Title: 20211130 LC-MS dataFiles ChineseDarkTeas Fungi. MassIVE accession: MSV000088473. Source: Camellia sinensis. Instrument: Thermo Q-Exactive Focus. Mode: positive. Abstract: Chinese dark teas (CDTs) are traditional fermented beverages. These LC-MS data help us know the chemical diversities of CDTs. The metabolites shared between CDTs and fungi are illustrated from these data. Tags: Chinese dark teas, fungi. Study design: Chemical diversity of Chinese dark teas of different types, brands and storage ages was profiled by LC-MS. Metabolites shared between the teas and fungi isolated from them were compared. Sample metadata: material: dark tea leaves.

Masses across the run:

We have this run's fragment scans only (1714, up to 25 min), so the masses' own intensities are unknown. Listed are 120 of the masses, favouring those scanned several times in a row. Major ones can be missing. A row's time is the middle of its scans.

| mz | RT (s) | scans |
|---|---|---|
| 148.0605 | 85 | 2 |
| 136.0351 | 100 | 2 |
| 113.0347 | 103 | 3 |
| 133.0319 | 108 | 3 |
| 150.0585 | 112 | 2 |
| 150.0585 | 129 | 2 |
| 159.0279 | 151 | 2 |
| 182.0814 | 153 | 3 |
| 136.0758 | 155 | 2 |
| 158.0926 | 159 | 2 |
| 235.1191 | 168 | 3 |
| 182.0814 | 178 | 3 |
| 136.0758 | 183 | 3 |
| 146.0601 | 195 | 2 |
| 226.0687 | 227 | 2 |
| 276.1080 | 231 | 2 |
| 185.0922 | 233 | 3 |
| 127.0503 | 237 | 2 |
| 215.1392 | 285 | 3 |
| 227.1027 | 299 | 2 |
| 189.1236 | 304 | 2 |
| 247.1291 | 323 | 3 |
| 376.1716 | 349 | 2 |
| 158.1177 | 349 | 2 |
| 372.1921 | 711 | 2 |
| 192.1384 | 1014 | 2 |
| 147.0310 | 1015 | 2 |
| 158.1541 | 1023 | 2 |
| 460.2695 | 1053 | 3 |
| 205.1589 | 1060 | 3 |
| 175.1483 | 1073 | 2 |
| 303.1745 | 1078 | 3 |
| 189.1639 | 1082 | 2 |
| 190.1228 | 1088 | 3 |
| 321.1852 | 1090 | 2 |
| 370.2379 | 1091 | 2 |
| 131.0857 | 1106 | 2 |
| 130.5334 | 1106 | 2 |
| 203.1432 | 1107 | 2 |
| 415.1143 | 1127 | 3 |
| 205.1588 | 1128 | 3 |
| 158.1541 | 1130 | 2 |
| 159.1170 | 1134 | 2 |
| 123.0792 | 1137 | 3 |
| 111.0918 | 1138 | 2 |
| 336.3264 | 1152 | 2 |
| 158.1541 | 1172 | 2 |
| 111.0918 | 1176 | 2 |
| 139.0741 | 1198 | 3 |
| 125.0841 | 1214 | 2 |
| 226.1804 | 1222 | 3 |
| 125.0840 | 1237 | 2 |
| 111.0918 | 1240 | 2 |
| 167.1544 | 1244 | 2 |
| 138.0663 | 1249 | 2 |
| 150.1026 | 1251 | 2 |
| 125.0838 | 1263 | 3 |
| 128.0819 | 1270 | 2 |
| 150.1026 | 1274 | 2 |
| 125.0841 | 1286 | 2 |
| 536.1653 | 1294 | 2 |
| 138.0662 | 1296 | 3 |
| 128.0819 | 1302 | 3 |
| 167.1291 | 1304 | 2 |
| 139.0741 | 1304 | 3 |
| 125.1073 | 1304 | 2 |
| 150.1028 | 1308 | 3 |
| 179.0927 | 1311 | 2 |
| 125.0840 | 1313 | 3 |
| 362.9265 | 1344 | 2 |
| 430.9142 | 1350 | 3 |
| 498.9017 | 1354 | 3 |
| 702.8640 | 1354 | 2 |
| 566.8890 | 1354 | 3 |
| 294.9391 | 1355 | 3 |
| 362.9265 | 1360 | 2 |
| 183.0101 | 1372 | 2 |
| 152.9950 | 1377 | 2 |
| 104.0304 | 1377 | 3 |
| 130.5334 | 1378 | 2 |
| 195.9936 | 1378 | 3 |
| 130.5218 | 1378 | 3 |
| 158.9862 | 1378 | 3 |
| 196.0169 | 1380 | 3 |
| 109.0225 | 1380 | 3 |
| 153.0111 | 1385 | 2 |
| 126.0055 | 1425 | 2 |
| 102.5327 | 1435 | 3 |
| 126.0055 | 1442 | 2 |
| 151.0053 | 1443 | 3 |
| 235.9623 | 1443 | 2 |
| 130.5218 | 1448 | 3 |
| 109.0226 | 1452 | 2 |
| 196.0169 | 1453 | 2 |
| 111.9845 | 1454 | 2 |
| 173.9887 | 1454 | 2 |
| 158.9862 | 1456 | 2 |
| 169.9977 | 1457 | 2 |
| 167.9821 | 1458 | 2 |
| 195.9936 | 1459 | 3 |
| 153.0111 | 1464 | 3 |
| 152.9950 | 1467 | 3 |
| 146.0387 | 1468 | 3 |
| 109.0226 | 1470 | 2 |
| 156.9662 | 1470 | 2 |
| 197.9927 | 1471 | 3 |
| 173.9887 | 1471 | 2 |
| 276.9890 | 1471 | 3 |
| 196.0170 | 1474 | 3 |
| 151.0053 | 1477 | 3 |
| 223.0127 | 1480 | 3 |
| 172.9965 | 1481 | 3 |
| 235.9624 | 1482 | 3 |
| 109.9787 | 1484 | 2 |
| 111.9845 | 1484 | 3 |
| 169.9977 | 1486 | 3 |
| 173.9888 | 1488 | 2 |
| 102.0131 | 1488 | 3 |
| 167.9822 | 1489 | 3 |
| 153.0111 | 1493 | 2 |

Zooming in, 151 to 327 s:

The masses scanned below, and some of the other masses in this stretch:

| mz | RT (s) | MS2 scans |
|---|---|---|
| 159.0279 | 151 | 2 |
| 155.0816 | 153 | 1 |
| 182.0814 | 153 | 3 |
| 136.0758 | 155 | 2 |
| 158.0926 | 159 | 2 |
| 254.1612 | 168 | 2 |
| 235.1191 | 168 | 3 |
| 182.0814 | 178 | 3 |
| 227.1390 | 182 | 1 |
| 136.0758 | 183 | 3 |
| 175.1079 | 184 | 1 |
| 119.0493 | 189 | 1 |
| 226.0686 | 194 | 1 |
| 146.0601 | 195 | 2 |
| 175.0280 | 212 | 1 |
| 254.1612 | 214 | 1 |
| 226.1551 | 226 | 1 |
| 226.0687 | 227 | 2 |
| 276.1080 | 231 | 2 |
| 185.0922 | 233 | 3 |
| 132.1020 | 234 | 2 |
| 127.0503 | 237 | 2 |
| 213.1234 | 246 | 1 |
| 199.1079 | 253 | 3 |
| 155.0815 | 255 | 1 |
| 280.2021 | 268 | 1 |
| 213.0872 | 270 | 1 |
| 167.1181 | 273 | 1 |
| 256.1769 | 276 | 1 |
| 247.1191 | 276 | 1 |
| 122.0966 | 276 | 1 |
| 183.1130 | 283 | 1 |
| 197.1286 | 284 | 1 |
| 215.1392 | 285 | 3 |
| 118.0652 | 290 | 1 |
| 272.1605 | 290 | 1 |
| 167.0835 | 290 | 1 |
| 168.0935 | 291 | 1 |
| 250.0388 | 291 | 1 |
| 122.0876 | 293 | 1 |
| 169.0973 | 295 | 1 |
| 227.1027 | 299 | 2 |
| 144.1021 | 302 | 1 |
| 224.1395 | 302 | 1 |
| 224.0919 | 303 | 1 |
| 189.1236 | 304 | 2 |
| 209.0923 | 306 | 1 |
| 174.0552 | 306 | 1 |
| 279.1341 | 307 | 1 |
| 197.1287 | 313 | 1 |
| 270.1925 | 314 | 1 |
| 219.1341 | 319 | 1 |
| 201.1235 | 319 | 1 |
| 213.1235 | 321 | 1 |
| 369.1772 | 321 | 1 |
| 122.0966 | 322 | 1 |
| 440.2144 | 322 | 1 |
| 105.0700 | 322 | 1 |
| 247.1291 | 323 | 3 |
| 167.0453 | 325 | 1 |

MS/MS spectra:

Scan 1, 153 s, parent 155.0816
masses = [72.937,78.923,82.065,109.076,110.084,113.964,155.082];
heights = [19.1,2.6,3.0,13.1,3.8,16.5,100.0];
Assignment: Likely formula C7H10N2O2 ([M+H]+, ion C7H11N2O2+).

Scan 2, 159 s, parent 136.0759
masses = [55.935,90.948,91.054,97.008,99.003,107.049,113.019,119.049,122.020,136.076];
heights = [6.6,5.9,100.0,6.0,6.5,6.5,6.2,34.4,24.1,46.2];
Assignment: Ion formula C8H10NO+; adduct and structure open. May be an in-source fragment.
Assigned peaks: m/z 91.054 C7H7+ (loss of CH3NO); m/z 107.049 C7H7O+ (loss of CH3N); m/z 119.049 C8H7O+ (loss of NH3); m/z 136.076 C8H10NO+ (precursor)

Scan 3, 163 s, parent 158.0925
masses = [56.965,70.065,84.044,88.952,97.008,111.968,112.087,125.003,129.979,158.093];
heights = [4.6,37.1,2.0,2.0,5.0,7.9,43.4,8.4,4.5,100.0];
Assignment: Likely formula C6H11N3O2 ([M+H]+, ion C6H12N3O2+). A better scan would help confirm this.
Assigned peaks: m/z 70.065 C4H8N+ (loss of C2H4N2O2); m/z 84.044 C4H6NO+ (loss of C2H6N2O); m/z 112.087 C5H10N3+ (loss of CH2O2); m/z 158.093 C6H12N3O2+ (precursor)

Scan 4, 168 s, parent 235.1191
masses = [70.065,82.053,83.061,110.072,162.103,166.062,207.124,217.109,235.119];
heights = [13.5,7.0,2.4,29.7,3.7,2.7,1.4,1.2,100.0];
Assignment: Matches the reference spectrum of Cyclo(his-pro). Formula C11H14N4O2, ion [M+H]+, structure n1c[nH]c(CC2NC(=O)C3CCCN3C2=O)c1. Belongs to Carboxylic acids and derivatives.
Assigned peaks: m/z 70.065 C4H8N+ (loss of C7H7N3O2); m/z 83.061 C4H7N2+ (loss of C7H8N2O2); m/z 110.072 C5H8N3+ (loss of C6H7NO2); m/z 162.103 C9H12N3+ (loss of C2H3NO2); m/z 166.062 C7H8N3O2+ (loss of C4H7N); m/z 207.124 C10H15N4O+ (loss of CO); m/z 217.109 C11H13N4O+ (loss of H2O); m/z 235.119 C11H15N4O2+ (precursor)

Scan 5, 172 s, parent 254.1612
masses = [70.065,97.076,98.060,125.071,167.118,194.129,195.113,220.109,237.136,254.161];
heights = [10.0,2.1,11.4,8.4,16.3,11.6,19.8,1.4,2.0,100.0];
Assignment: Tentatively Verpacamide A, NC(N)=NCCCC1NC(=O)C2CCCN2C1=O or a related isomer (C11H19N5O2, [M+H]+). Class: Carboxylic acids and derivatives.
Assigned peaks: m/z 70.065 C4H8N+ (loss of C7H12N4O2); m/z 97.076 C5H9N2+ (loss of C6H11N3O2); m/z 98.060 C5H8NO+ (loss of C6H12N4O); m/z 125.071 C6H9N2O+ (loss of C5H11N3O); m/z 167.118 C9H15N2O+ (loss of C2H5N3O); m/z 194.129 C10H16N3O+ (loss of CH4N2O); m/z 195.113 C10H15N2O2+ (loss of CH5N3); m/z 237.136 C11H17N4O2+ (loss of NH3); m/z 254.161 C11H20N5O2+ (precursor)

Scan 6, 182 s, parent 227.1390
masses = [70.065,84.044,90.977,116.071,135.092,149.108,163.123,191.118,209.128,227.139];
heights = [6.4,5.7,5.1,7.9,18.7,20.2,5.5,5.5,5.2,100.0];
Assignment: Ion formula C11H19N2O3+; adduct and structure open.
Structure candidates for C11H18N2O3 [M+H]+, most likely first: Cc1nc(C)c(CC(O)C(O)CO)nc1C (in silico) (0.13); other (0.87)
Assigned peaks: m/z 70.065 C4H8N+ (loss of C7H11NO3); m/z 84.044 C4H6NO+ (loss of C7H13NO2); m/z 116.071 C5H10NO2+ (loss of C6H9NO); m/z 135.092 C8H11N2+ (loss of C3H8O3); m/z 149.108 C9H13N2+ (loss of C2H6O3); m/z 163.123 C10H15N2+ (loss of CH2O2 + H2O); m/z 191.118 C11H15N2O+ (loss of 2 H2O); m/z 209.128 C11H17N2O2+ (loss of H2O); m/z 227.139 C11H19N2O3+ (precursor)

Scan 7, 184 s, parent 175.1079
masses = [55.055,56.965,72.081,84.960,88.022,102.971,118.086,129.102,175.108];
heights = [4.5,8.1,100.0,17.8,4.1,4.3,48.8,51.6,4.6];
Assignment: [M+H]+ of C7H14N2O3; probably Gly-Val, CC(C)C(NC(=O)CN)C(=O)O or a near isomer. Class: Carboxylic acids and derivatives.
Assigned peaks: m/z 55.055 C4H7+ (loss of C3H8N2O3); m/z 72.081 C4H10N+ (loss of C3H5NO3); m/z 118.086 C5H12NO2+ (loss of C2H3NO); m/z 129.102 C6H13N2O+ (loss of CH2O2); m/z 175.108 C7H15N2O3+ (precursor)

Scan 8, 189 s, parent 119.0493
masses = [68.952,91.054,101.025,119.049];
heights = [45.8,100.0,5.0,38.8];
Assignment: Ion formula C8H7O+; adduct and structure open. Another ion of the same compound would help confirm this.
Assigned peaks: m/z 91.054 C7H7+ (loss of CO); m/z 119.049 C8H7O+ (precursor)

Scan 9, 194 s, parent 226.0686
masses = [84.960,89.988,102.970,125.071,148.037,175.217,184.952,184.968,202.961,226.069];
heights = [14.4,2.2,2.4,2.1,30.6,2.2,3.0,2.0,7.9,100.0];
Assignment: Ion formula probably C8H13NNaO5+. Another ion of the same compound would help confirm this.
Assigned peaks: m/z 148.037 C6H7NNaO2+ (loss of C2H6O3); m/z 226.069 C8H13NNaO5+ (precursor)

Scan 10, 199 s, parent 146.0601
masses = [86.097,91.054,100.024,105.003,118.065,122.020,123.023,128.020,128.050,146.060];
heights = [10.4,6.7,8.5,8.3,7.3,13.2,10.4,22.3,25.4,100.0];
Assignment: Ion formula C9H8NO+; adduct and structure open.

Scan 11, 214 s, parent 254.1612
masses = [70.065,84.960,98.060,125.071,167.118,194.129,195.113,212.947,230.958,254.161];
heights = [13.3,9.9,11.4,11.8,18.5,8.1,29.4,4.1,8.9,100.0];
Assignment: Tentatively Verpacamide A, NC(N)=NCCCC1NC(=O)C2CCCN2C1=O or a related isomer (C11H19N5O2, [M+H]+). Class: Carboxylic acids and derivatives.
Assigned peaks: m/z 70.065 C4H8N+ (loss of C7H12N4O2); m/z 98.060 C5H8NO+ (loss of C6H12N4O); m/z 125.071 C6H9N2O+ (loss of C5H11N3O); m/z 167.118 C9H15N2O+ (loss of C2H5N3O); m/z 194.129 C10H16N3O+ (loss of CH4N2O); m/z 195.113 C10H15N2O2+ (loss of CH5N3); m/z 254.161 C11H20N5O2+ (precursor)

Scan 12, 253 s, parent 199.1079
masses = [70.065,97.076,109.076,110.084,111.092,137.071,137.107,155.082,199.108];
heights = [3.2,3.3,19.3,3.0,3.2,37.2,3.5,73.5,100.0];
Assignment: Ion formula C9H15N2O3+; adduct and structure open.
Structure candidates for C9H14N2O3 [M+H]+, most likely first: CC(O)C(Cc1cncn1C)C(=O)O (in silico) (0.13); other (0.87)
Assigned peaks: m/z 70.065 C4H8N+ (loss of C5H7NO3); m/z 97.076 C5H9N2+ (loss of C4H6O3); m/z 109.076 C6H9N2+ (loss of C3H6O3); m/z 111.092 C6H11N2+ (loss of C3H4O3); m/z 137.071 C7H9N2O+ (loss of C2H6O2); m/z 137.107 C8H13N2+ (loss of CH2O3); m/z 155.082 C7H11N2O2+ (loss of C2H4O); m/z 199.108 C9H15N2O3+ (precursor)

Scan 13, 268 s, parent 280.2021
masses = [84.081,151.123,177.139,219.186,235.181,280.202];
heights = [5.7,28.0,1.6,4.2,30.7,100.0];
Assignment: Ion formula C15H26N3O2+; adduct and structure open. Class: Carboxylic acids and derivatives.
Assigned peaks: m/z 84.081 C5H10N+ (loss of C10H16N2O2); m/z 151.123 C9H15N2+ (loss of C6H11NO2); m/z 177.139 C11H17N2+ (loss of C4H9NO2); m/z 219.186 C14H23N2+ (loss of CH3NO2); m/z 235.181 C14H23N2O+ (loss of CH3NO); m/z 280.202 C15H26N3O2+ (precursor)

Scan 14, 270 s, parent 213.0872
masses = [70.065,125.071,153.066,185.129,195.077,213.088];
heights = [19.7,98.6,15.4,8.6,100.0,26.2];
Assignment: Tentatively O=C(O)CC1NC(=O)C2CCCN2C1=O or a related isomer (C9H12N2O4, [M+H]+). Class: Carboxylic acids and derivatives.
Assigned peaks: m/z 70.065 C4H8N+ (loss of C5H5NO4); m/z 125.071 C6H9N2O+ (loss of C3H4O3); m/z 153.066 C7H9N2O2+ (loss of C2H4O2); m/z 195.077 C9H11N2O3+ (loss of H2O); m/z 213.088 C9H13N2O4+ (precursor)

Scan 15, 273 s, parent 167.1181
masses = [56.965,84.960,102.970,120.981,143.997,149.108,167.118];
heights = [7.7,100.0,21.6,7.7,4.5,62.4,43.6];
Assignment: Ion formula probably C9H15N2O+. This spectrum alone may not be enough to confirm it. Some main peaks are unassigned, so the spectrum may be mixed.

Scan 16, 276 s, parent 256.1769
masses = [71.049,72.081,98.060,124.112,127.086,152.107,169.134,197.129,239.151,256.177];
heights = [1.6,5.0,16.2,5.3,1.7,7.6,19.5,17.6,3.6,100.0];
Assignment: Likely formula C11H21N5O2 ([M+H]+, ion C11H22N5O2+). Class: Carboxylic acids and derivatives.
Structure candidates for C11H21N5O2 [M+H]+, most likely first: CC(C)C1NC(=O)C(CCCNC(=N)N)NC1=O (in silico) (0.20); other (0.80)
Assigned peaks: m/z 71.049 C4H7O+ (loss of C7H15N5O); m/z 72.081 C4H10N+ (loss of C7H12N4O2); m/z 98.060 C5H8NO+ (loss of C6H14N4O); m/z 124.112 C8H14N+ (loss of C3H8N4O2); m/z 127.086 C6H11N2O+ (loss of C5H11N3O); m/z 152.107 C9H14NO+ (loss of C2H8N4O); m/z 169.134 C9H17N2O+ (loss of C2H5N3O); m/z 197.129 C10H17N2O2+ (loss of CH5N3); m/z 239.151 C11H19N4O2+ (loss of NH3); m/z 256.177 C11H22N5O2+ (precursor)

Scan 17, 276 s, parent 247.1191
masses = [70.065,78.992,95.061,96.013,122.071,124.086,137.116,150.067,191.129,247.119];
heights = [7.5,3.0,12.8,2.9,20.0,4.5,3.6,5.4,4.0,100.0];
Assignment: Likely formula C12H14N4O2 ([M+H]+, ion C12H15N4O2+). Class: Carboxylic acids and derivatives.
Structure candidates for C12H14N4O2 [M+H]+, most likely first: O=C1C2Cc3nc[nH]c3CN2C(=O)C2CCCN12 (in silico) (0.11); other (0.89)
Assigned peaks: m/z 70.065 C4H8N+ (loss of C8H7N3O2); m/z 95.061 C5H7N2+ (loss of C7H8N2O2); m/z 122.071 C6H8N3+ (loss of C6H7NO2); m/z 124.086 C6H10N3+ (loss of C6H5NO2); m/z 150.067 C7H8N3O+ (loss of C5H7NO); m/z 247.119 C12H15N4O2+ (precursor)

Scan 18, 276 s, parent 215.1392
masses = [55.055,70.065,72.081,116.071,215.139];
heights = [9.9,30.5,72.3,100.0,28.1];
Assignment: [M+H]+ of C10H18N2O3; probably Valylproline, CC(C)C(N)C(=O)N1CCCC1C(=O)O or a near isomer. Class: Carboxylic acids and derivatives.
Assigned peaks: m/z 55.055 C4H7+ (loss of C6H12N2O3); m/z 70.065 C4H8N+ (loss of C6H11NO3); m/z 72.081 C4H10N+ (loss of C6H9NO3); m/z 116.071 C5H10NO2+ (loss of C5H9NO); m/z 215.139 C10H19N2O3+ (precursor)

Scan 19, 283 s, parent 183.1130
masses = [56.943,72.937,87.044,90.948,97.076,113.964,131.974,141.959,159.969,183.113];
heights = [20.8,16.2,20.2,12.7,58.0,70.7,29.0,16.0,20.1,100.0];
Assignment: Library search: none. No confident formula. Small ions: 97.076 C5H9N2+, 87.044 C4H7O2+.

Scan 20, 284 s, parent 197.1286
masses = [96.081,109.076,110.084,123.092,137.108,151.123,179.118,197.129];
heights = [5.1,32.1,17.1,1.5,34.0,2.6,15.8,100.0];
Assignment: Ion formula C10H17N2O2+; adduct and structure open.
Assigned peaks: m/z 96.081 C6H10N+ (loss of C4H7NO2); m/z 109.076 C6H9N2+ (loss of C4H8O2); m/z 123.092 C7H11N2+ (loss of C3H6O2); m/z 137.108 C8H13N2+ (loss of C2H4O2); m/z 151.123 C9H15N2+ (loss of CH2O2); m/z 179.118 C10H15N2O+ (loss of H2O); m/z 197.129 C10H17N2O2+ (precursor)

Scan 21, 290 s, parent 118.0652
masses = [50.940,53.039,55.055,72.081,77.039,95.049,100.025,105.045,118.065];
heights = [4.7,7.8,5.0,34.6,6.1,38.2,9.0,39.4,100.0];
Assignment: Ion formula C8H8N+; adduct and structure open. Some main peaks are unassigned, so the spectrum may be mixed.

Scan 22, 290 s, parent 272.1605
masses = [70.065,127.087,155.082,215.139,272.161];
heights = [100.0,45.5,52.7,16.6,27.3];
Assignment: Tentatively Gly-Pro-Val, CC(C)C(NC(=O)C1CCCN1C(=O)CN)C(=O)O or a related isomer (C12H21N3O4, [M+H]+). Class: Polypeptides.
Assigned peaks: m/z 70.065 C4H8N+; m/z 127.087 C6H11N2O+ (loss of C6H11NO3); m/z 155.082 C7H11N2O2+ (loss of C5H11NO2); m/z 215.139 C10H19N2O3+ (loss of C2H3NO); m/z 272.161 C12H22N3O4+ (precursor)

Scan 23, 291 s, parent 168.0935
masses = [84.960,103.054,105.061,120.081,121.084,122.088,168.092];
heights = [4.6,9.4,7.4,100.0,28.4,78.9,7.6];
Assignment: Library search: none. No confident formula. Mass differences fit CH2O2 to 122.088. Small ions: 103.054 C8H7+.

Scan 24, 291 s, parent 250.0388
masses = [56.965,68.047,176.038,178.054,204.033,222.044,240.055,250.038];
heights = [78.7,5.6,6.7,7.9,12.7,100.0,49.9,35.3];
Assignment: Reads as calcium adduct ion (CaC10H12NO4+).

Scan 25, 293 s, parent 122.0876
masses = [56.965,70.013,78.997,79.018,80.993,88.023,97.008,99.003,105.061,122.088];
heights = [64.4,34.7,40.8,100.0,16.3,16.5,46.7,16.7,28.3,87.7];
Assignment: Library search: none. No confident formula. Mass differences fit NH3 to 105.061.

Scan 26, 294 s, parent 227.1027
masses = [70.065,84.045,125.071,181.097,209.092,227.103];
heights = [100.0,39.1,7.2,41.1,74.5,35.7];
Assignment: Tentatively Cyclo(Pro-Glu), O=C(O)CCC1NC(=O)C2CCCN2C1=O or a related isomer (C10H14N2O4, [M+H]+). Class: Carboxylic acids and derivatives.
Assigned peaks: m/z 70.065 C4H8N+ (loss of C6H7NO4); m/z 84.045 C4H6NO+ (loss of C6H9NO3); m/z 125.071 C6H9N2O+ (loss of C4H6O3); m/z 181.097 C9H13N2O2+ (loss of CH2O2); m/z 209.092 C10H13N2O3+ (loss of H2O); m/z 227.103 C10H15N2O4+ (precursor)

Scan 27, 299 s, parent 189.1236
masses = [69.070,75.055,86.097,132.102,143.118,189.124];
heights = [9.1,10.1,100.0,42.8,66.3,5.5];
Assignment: Likely formula C8H16N2O3 ([M+H]+, ion C8H17N2O3+). Class: Carboxylic acids and derivatives.
Structure candidates for C8H16N2O3 [M+H]+, most likely first: Gly-Ile, CCC(C)C(NC(=O)CN)C(=O)O (0.16); Gly-Leu, CC(C)CC(NC(=O)CN)C(=O)O (0.12); other (0.72)
Assigned peaks: m/z 69.070 C5H9+ (loss of C3H8N2O3); m/z 75.055 C2H7N2O+ (loss of C6H10O2); m/z 86.097 C5H12N+ (loss of C3H5NO3); m/z 132.102 C6H14NO2+ (loss of C2H3NO); m/z 143.118 C7H15N2O+ (loss of CH2O2); m/z 189.124 C8H17N2O3+ (precursor)

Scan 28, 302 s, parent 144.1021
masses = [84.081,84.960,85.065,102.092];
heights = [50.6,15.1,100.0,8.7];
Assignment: Ion formula C7H14NO2+; adduct and structure open.
Assigned peaks: m/z 84.081 C5H10N+ (loss of C2H4O2); m/z 85.065 C5H9O+ (loss of C2H5NO); m/z 102.092 C5H12NO+ (loss of C2H2O)

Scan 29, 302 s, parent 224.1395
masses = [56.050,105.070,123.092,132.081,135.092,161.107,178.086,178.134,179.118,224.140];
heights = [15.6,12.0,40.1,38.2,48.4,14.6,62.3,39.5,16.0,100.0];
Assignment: Likely formula C11H17N3O2 ([M+H]+, ion C11H18N3O2+). Class: Carboxylic acids and derivatives.
Assigned peaks: m/z 56.050 C3H6N+ (loss of C8H12N2O2); m/z 105.070 C8H9+ (loss of C3H9N3O2); m/z 123.092 C7H11N2+ (loss of C4H7NO2); m/z 132.081 C9H10N+ (loss of C2H8N2O2); m/z 135.092 C8H11N2+ (loss of C3H7NO2); m/z 161.107 C10H13N2+ (loss of CH5NO2); m/z 178.086 C10H12NO2+ (loss of CH6N2); m/z 178.134 C10H16N3+ (loss of CH2O2); m/z 179.118 C10H15N2O+ (loss of CH3NO); m/z 224.140 C11H18N3O2+ (precursor)

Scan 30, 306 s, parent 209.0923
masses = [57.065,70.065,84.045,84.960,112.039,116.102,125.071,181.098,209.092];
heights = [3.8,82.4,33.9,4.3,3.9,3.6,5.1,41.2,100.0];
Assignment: Ion formula C10H13N2O3+; adduct and structure open. Class: Carboxylic acids and derivatives.
Assigned peaks: m/z 70.065 C4H8N+ (loss of C6H5NO3); m/z 84.045 C4H6NO+ (loss of C6H7NO2); m/z 112.039 C5H6NO2+ (loss of C5H7NO); m/z 125.071 C6H9N2O+ (loss of C4H4O2); m/z 181.098 C9H13N2O2+ (loss of CO); m/z 209.092 C10H13N2O3+ (precursor)

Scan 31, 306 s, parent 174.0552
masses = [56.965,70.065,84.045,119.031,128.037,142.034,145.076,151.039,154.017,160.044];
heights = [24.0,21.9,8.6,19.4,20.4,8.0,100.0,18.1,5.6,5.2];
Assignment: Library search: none. No confident formula.

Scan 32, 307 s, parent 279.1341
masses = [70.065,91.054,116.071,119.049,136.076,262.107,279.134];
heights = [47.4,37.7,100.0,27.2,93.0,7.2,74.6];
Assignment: Putatively tyrosyl-proline (C14H18N2O4, [M+H]+): NC(Cc1ccc(O)cc1)C(=O)N1CCCC1C(=O)O. Class: Carboxylic acids and derivatives.
Assigned peaks: m/z 70.065 C4H8N+ pyrrolinium (proline/pyrrolidine immonium); m/z 91.054 C7H7+ benzyl/tropylium; m/z 116.071 C5H10NO2+ from *N1CCCC1C(=O)O; m/z 119.049 C8H7O+ (loss of C6H12N2O3); m/z 136.076 C8H10NO+ tyrosine immonium; m/z 262.107 C14H16NO4+ (loss of NH3); m/z 279.134 C14H19N2O4+ (precursor)

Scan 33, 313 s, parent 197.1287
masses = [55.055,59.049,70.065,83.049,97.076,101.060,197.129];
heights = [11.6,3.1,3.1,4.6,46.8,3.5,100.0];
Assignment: Ion formula C10H17N2O2+; adduct and structure open.
Assigned peaks: m/z 55.055 C4H7+ (loss of C6H10N2O2); m/z 59.049 C3H7O+ (loss of C7H10N2O); m/z 70.065 C4H8N+ (loss of C6H9NO2); m/z 83.049 C5H7O+ (loss of C5H10N2O); m/z 97.076 C5H9N2+ (loss of C5H8O2); m/z 101.060 C5H9O2+ (loss of C5H8N2); m/z 197.129 C10H17N2O2+ (precursor)

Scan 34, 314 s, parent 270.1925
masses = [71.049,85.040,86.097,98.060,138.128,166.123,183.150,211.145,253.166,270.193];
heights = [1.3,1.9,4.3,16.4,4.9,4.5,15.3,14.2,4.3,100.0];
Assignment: Likely formula C12H23N5O2 ([M+H]+, ion C12H24N5O2+). Class: Carboxylic acids and derivatives.
Structure candidates for C12H23N5O2 [M+H]+, most likely first: cyclo(L-Leu-Arg), CC(C)CC1NC(=O)C(CCCNC(=N)N)NC1=O (0.44); CCC(C)C1NC(=O)C(CCCNC(=N)N)NC1=O (in silico) (0.07); other (0.49)
Assigned peaks: m/z 71.049 C4H7O+ (loss of C8H17N5O); m/z 85.040 C3H5N2O+ (loss of C9H19N3O); m/z 86.097 C5H12N+ (loss of C7H12N4O2); m/z 98.060 C5H8NO+ (loss of C7H16N4O); m/z 138.128 C9H16N+ (loss of C3H8N4O2); m/z 166.123 C10H16NO+ (loss of C2H8N4O); m/z 183.150 C10H19N2O+ (loss of C2H5N3O); m/z 211.145 C11H19N2O2+ (loss of CH5N3); m/z 253.166 C12H21N4O2+ (loss of NH3); m/z 270.193 C12H24N5O2+ (precursor)

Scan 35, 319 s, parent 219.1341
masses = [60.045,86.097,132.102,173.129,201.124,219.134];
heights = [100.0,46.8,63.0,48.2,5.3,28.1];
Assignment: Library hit: Serylleucine; C9H18N2O4; [M+H]+; CC(C)CC(NC(=O)C(N)CO)C(=O)O. Isomers are not excluded. Belongs to Carboxylic acids and derivatives.
Assigned peaks: m/z 60.045 C2H6NO+ (loss of C7H13NO3); m/z 86.097 C5H12N+ (loss of C4H7NO4); m/z 132.102 C6H14NO2+ (loss of C3H5NO2); m/z 173.129 C8H17N2O2+ (loss of CH2O2); m/z 201.124 C9H17N2O3+ (loss of H2O); m/z 219.134 C9H19N2O4+ (precursor)

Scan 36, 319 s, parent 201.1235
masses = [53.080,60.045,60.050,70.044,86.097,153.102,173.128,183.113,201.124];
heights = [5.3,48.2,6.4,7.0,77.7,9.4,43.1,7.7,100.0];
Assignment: Elutes with scan 35, and the two masses fit one molecule, C9H18N2O4, as [M+H]+ there and [M+H-H2O]+ here. So this ion is probably C9H17N2O3+.
Assigned peaks: m/z 60.045 C2H6NO+ (loss of C7H11NO2); m/z 86.097 C5H12N+ (loss of C4H5NO3); m/z 153.102 C8H13N2O+ (loss of CH4O2); m/z 173.128 C8H17N2O2+ (loss of CO); m/z 183.113 C9H15N2O2+ (loss of H2O); m/z 201.124 C9H17N2O3+ (precursor)

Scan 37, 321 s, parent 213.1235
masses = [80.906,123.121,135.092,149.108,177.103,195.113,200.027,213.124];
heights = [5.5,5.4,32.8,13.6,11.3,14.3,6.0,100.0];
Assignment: Likely formula C10H16N2O3 ([M+H]+, ion C10H17N2O3+). Class: Diazines.
Structure candidates for C10H16N2O3 [M+H]+, most likely first: Cc1cnc(C)c(CC(O)C(O)CO)n1 (in silico) (0.08); 4-(5,6-dimethylpyrazin-2-yl)butane-1,2,3-triol, Cc1ncc(CC(O)C(O)CO)nc1C (0.07); Cc1cnc(CC(O)C(O)CO)c(C)n1 (in silico) (0.04); other (0.81)
Assigned peaks: m/z 135.092 C8H11N2+ (loss of C2H6O3); m/z 149.108 C9H13N2+ (loss of CH2O2 + H2O); m/z 177.103 C10H13N2O+ (loss of 2 H2O); m/z 195.113 C10H15N2O2+ (loss of H2O); m/z 213.124 C10H17N2O3+ (precursor)

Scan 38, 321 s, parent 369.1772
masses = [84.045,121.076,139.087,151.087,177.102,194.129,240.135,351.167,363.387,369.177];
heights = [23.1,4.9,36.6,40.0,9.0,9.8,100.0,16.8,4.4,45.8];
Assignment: Ion formula probably C16H25N4O6+.
Assigned peaks: m/z 84.045 C4H6NO+; m/z 121.076 C7H9N2+; m/z 139.087 C7H11N2O+; m/z 151.087 C8H11N2O+; m/z 177.102 C10H13N2O+ (loss of C6H12N2O5); m/z 194.129 C10H16N3O+ (loss of C6H9NO5); m/z 240.135 C11H18N3O3+ (loss of C5H7NO3); m/z 351.167 C16H23N4O5+ (loss of H2O); m/z 369.177 C16H25N4O6+ (precursor)

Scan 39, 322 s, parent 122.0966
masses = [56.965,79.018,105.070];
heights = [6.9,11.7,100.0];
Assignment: Ion formula C8H12N+; adduct and structure open.
Assigned peaks: m/z 105.070 C8H9+ (loss of NH3)

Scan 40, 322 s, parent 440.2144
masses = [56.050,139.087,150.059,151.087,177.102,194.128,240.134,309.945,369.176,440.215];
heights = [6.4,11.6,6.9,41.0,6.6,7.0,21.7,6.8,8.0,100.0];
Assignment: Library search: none. No confident formula. Small ions: 151.087 C8H11N2O+, 139.087 C7H11N2O+, 56.050 C3H6N+.

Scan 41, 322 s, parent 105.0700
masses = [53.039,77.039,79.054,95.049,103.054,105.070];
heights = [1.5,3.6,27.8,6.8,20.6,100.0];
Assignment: Ion formula C8H9+; adduct and structure open.
Assigned peaks: m/z 53.039 C4H5+ (loss of C4H4); m/z 77.039 C6H5+ (loss of C2H4); m/z 79.054 C6H7+ (loss of C2H2); m/z 105.070 C8H9+ (precursor)

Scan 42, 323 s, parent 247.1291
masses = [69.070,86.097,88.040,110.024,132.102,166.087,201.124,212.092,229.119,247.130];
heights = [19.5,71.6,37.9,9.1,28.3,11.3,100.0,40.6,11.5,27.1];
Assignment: Likely formula C10H18N2O5 ([M+H]+, ion C10H19N2O5+).
Structure candidates for C10H18N2O5 [M+H]+, most likely first: beta-Aspartylleucine, CC(C)CC(NC(=O)CC(N)C(=O)O)C(=O)O (0.43); Asp-Ile, CCC(C)C(NC(=O)C(N)CC(=O)O)C(=O)O (0.03); other (0.54)
Assigned peaks: m/z 69.070 C5H9+ (loss of C5H10N2O5); m/z 86.097 C5H12N+ (loss of C5H7NO5); m/z 88.040 C3H6NO2+ (loss of C7H13NO3); m/z 110.024 C5H4NO2+; m/z 132.102 C6H14NO2+ (loss of C4H5NO3); m/z 166.087 C9H12NO2+; m/z 201.124 C9H17N2O3+ (loss of CH2O2); m/z 212.092 C10H14NO4+ (loss of H2O + NH3); m/z 229.119 C10H17N2O4+ (loss of H2O); m/z 247.130 C10H19N2O5+ (precursor)

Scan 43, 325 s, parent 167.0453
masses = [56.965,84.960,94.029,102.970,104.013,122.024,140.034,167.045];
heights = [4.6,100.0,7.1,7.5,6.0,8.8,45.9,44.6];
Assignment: Likely formula C7H6N2O3 ([M+H]+, ion C7H7N2O3+). Some main peaks are unassigned, so the spectrum may be mixed.

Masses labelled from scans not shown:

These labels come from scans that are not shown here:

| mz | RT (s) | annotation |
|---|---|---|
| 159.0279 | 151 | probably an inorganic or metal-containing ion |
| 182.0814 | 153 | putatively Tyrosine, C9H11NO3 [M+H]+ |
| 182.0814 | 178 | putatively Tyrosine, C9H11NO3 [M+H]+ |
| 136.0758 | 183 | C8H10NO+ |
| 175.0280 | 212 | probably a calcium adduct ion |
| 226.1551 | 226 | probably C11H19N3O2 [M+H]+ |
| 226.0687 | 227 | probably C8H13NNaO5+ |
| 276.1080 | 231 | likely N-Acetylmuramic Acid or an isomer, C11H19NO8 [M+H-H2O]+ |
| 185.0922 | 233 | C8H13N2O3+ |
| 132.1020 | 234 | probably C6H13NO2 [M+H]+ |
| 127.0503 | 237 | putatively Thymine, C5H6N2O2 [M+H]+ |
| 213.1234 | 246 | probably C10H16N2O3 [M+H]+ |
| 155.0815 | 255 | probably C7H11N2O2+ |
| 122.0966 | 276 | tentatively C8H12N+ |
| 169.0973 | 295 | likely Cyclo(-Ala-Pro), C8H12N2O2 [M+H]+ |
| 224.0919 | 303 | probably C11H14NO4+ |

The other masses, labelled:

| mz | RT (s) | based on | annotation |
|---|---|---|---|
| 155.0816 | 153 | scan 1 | probably C7H10N2O2 [M+H]+ |
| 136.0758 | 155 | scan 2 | probably C8H10NO+ |
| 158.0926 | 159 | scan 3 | probably C6H11N3O2 [M+H]+ |
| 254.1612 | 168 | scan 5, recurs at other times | tentatively Verpacamide A or an isomer, C11H19N5O2 [M+H]+ (perhaps background, or a peak's tail) |
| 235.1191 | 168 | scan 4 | putatively Cyclo(his-pro), C11H14N4O2 [M+H]+ |
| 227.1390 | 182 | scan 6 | C11H19N2O3+ |
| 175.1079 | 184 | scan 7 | likely Gly-Val or an isomer, C7H14N2O3 [M+H]+ |
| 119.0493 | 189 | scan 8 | probably C8H7O+ |
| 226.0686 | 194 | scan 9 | tentatively C8H13NNaO5+ |
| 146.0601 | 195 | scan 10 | probably C9H8NO+ |
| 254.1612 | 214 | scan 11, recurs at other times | tentatively Verpacamide A or an isomer, C11H19N5O2 [M+H]+ (perhaps background, or a peak's tail) |
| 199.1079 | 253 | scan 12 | C9H15N2O3+ |
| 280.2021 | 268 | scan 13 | C15H26N3O2+ |
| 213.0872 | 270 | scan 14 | tentatively O=C(O)CC1NC(=O)C2CCCN2C1=O or an isomer, C9H12N2O4 [M+H]+ |
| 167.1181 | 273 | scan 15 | tentatively C9H15N2O+ (the spectrum may be mixed) |
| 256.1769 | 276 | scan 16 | probably C11H21N5O2 [M+H]+ |
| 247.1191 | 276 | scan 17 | probably C12H14N4O2 [M+H]+ |
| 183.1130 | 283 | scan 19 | no label |
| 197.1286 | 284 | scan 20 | C10H17N2O2+ |
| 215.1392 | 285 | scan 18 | likely Valylproline or an isomer, C10H18N2O3 [M+H]+ |
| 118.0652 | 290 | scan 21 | probably C8H8N+ (the spectrum may be mixed) |
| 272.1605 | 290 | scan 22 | tentatively Gly-Pro-Val or an isomer, C12H21N3O4 [M+H]+ |
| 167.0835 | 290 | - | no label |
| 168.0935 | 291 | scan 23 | no label |
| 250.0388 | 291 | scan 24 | probably a calcium adduct ion |
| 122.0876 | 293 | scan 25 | no label |
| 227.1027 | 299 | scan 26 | tentatively Cyclo(Pro-Glu) or an isomer, C10H14N2O4 [M+H]+ |
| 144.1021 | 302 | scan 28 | C7H14NO2+ |
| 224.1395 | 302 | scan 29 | probably C11H17N3O2 [M+H]+ |
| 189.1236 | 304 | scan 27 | probably C8H16N2O3 [M+H]+ |
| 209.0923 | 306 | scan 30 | C10H13N2O3+ |
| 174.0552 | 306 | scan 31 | no label |
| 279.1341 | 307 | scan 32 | putatively tyrosyl-proline, C14H18N2O4 [M+H]+ |
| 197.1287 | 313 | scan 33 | C10H17N2O2+ |
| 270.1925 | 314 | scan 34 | probably C12H23N5O2 [M+H]+ |
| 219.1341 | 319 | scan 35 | putatively Serylleucine or an isomer, C9H18N2O4 [M+H]+ |
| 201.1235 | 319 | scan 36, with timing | probably [M+H-H2O]+ of the molecule that gives 219.1341 (putatively Serylleucine or an isomer) |
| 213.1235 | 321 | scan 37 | probably C10H16N2O3 [M+H]+ |
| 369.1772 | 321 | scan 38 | tentatively C16H25N4O6+ |
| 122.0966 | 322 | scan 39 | C8H12N+ |
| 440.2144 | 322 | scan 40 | no label |
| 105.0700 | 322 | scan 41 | C8H9+ |
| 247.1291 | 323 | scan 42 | probably C10H18N2O5 [M+H]+ |
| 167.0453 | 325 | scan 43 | probably C7H6N2O3 [M+H]+ (the spectrum may be mixed) |

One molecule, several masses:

- At 319 s, 2 masses probably come from one molecule, putatively Serylleucine or an isomer (C9H18N2O4): 219.1341 [M+H]+ and 201.1235 [M+H-H2O]+.